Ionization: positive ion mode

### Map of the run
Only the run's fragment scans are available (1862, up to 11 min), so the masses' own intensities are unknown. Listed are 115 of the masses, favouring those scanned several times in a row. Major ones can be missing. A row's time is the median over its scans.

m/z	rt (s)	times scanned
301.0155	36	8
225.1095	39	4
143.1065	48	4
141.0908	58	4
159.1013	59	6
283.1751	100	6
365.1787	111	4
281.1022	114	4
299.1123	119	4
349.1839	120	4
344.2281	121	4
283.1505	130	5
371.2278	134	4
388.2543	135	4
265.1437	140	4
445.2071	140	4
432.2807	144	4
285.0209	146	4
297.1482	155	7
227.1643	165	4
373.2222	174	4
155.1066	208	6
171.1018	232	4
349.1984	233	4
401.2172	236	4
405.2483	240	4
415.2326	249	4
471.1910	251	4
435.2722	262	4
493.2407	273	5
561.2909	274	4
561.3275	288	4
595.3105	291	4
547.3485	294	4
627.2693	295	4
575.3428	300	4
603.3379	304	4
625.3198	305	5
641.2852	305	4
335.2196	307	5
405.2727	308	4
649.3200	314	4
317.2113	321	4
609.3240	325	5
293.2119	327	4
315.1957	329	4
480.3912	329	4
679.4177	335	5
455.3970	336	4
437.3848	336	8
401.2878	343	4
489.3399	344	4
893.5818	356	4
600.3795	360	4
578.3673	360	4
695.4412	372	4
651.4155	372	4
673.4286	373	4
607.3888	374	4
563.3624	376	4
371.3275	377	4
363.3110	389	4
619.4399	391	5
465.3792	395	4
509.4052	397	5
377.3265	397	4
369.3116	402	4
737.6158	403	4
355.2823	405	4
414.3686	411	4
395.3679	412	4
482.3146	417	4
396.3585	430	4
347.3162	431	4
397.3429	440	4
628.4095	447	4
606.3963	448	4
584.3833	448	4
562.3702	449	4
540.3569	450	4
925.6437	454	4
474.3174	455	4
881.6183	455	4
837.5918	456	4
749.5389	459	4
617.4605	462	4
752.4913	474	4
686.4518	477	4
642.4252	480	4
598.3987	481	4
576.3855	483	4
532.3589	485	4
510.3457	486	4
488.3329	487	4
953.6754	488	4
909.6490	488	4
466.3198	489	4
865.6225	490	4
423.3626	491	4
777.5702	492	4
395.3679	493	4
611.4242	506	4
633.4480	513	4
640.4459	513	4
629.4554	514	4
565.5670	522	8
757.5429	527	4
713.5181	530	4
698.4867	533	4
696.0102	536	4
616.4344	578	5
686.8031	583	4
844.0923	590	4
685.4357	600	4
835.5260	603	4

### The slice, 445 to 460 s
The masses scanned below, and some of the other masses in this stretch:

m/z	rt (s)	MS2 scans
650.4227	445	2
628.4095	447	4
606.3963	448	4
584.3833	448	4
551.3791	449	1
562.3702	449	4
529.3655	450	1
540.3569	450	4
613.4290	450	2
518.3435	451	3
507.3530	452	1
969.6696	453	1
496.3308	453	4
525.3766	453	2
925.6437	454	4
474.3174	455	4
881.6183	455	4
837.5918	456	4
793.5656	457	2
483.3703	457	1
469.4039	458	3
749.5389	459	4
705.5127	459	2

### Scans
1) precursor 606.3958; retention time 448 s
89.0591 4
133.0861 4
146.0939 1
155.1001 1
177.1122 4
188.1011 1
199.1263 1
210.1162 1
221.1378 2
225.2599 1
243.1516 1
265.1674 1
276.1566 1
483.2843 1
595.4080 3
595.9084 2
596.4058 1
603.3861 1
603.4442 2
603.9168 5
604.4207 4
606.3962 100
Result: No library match. No formula scored well. Low-mass fragments fit 133.0861 C6H13O3+, 89.0591 C4H9O2+.

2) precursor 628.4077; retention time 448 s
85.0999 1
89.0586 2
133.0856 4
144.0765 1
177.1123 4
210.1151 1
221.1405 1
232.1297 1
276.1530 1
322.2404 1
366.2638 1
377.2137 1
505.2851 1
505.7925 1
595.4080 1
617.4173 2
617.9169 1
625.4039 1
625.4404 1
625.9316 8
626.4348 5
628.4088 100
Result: Ion formula probably C30H62NO10S+. This scan alone may not settle the call.

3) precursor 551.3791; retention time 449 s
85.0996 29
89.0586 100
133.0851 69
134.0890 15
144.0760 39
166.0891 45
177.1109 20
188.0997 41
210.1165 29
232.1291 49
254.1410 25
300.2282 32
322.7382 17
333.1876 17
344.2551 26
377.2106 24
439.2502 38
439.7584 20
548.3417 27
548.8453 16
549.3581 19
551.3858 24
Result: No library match. No formula scored well. Low-mass fragments fit 144.0760 C5H10N3O2+.

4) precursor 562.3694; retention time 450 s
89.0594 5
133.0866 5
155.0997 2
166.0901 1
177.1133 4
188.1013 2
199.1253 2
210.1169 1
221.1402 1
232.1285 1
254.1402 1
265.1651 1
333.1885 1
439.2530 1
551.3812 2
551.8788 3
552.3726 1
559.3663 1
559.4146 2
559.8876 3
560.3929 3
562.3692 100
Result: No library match. No formula scored well. Low-mass fragments fit 89.0594 C4H9O2+.

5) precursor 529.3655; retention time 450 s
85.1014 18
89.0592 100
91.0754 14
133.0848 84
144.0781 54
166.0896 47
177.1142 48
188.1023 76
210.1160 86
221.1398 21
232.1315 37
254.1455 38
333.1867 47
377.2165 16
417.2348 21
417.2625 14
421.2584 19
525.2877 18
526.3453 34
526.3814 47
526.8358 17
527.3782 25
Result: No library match. No formula scored well. Low-mass fragments fit 91.0754 C4H11O2+, 89.0592 C4H9O2+, 85.1014 C6H13+.

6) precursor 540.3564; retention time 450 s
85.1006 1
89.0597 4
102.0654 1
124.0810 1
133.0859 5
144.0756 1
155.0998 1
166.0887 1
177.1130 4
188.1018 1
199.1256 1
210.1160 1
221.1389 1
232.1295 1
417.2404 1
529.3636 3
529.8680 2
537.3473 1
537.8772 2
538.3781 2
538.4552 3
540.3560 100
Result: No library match. No formula scored well. Low-mass fragments fit 133.0859 C6H13O3+, 102.0654 C3H8N3O+, 89.0597 C4H9O2+, 85.1006 C6H13+.

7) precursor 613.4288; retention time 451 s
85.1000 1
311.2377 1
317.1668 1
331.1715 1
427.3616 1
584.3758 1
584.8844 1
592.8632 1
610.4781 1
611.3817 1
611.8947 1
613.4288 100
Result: Ion formula probably C32H62NaO9+. This scan alone may not settle the call.

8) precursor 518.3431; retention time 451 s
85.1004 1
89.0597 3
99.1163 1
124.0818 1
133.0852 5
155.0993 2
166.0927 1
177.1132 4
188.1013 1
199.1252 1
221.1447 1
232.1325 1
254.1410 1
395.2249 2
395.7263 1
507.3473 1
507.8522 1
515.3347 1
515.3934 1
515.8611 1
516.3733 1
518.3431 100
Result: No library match. No formula scored well. Low-mass fragments fit 99.1163 C7H15+, 89.0597 C4H9O2+, 85.1004 C6H13+.

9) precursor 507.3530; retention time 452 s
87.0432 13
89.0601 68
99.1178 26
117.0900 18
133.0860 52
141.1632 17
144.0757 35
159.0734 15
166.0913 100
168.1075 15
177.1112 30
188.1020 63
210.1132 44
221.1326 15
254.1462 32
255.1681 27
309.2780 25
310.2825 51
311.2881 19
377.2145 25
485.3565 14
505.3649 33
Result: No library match. No formula scored well. Low-mass fragments fit 141.1632 C10H21+, 133.0860 C6H13O3+, 89.0601 C4H9O2+, 87.0432 C4H7O2+.

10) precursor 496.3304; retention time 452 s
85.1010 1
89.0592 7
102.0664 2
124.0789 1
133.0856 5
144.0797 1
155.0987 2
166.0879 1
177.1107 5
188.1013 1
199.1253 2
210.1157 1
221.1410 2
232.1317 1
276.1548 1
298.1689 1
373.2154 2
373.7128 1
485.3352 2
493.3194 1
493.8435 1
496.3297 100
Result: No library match. No formula scored well. Low-mass fragments fit 133.0856 C6H13O3+, 89.0592 C4H9O2+, 85.1010 C6H13+.

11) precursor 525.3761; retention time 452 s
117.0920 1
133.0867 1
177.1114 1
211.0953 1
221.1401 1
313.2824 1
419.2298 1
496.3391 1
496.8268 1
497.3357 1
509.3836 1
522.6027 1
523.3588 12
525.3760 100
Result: The ion is C28H54NaO7+. This scan alone may not settle the call.

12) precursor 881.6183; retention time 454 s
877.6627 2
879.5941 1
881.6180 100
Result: Ion formula probably C44H90NaO15+. Another ion of the same compound would help confirm this.

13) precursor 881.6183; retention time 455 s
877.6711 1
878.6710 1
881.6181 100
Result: Ion formula probably C44H90NaO15+. Another ion of the same compound would help confirm this.

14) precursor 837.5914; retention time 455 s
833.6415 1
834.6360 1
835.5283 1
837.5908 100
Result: Ion formula probably C42H86NaO14+. Another ion of the same compound would help confirm this.

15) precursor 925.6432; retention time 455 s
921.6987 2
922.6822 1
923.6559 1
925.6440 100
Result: Ion formula probably C46H94NaO16+. Another ion of the same compound would help confirm this.

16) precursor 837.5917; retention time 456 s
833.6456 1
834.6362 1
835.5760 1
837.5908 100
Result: Ion formula probably C42H86NaO14+. Another ion of the same compound would help confirm this.

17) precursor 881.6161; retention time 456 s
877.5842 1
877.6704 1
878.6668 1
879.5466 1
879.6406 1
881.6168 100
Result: Ion formula probably C44H90NaO15+. Another ion of the same compound would help confirm this.

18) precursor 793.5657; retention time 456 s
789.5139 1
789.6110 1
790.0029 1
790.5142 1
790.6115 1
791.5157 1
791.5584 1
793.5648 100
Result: Ion formula probably C40H82NaO13+. Another ion of the same compound would help confirm this.

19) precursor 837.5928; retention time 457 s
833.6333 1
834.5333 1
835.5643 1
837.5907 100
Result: Ion formula probably C42H86NaO14+. Another ion of the same compound would help confirm this.

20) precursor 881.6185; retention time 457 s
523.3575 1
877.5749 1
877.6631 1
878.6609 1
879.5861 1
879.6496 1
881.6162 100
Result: Ion formula probably C44H90NaO15+. Another ion of the same compound would help confirm this.

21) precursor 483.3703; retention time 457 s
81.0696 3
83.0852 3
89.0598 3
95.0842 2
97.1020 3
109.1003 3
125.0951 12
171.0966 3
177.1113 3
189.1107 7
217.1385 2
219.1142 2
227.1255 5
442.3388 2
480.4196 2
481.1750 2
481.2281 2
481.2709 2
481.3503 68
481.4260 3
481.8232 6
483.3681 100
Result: Ion formula probably C28H51O6+. This scan alone may not settle the call.

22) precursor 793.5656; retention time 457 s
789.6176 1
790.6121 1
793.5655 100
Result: Ion formula probably C40H82NaO13+. Another ion of the same compound would help confirm this.

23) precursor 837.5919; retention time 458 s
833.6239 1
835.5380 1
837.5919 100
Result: Ion formula probably C42H86NaO14+. Another ion of the same compound would help confirm this.

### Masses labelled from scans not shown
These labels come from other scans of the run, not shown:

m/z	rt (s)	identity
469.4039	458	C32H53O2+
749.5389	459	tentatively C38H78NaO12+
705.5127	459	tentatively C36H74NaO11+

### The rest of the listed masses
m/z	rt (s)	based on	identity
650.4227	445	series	probably an ethoxylated polymer, one of a series with steps of C2H4O
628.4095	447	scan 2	tentatively C30H62NO10S+, in a PEG-type series, so probably a contaminant
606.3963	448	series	probably an ethoxylated polymer, one of a series with steps of C2H4O
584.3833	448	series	probably an ethoxylated polymer, one of a series with steps of C2H4O
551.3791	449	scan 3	not assigned
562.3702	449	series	probably an ethoxylated polymer, one of a series with steps of C2H4O
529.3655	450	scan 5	not assigned
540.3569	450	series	probably an ethoxylated polymer, one of a series with steps of C2H4O
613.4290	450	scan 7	tentatively C32H62NaO9+
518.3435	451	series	probably an ethoxylated polymer, one of a series with steps of C2H4O
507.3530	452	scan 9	not assigned
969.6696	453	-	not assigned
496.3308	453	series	probably an ethoxylated polymer, one of a series with steps of C2H4O
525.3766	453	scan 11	probably C28H54NaO7+
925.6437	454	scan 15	tentatively C46H94NaO16+
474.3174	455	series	probably an ethoxylated polymer, one of a series with steps of C2H4O
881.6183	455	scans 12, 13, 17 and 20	tentatively C44H90NaO15+
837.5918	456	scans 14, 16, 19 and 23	tentatively C42H86NaO14+
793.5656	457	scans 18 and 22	tentatively C40H82NaO13+
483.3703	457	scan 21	tentatively C28H51O6+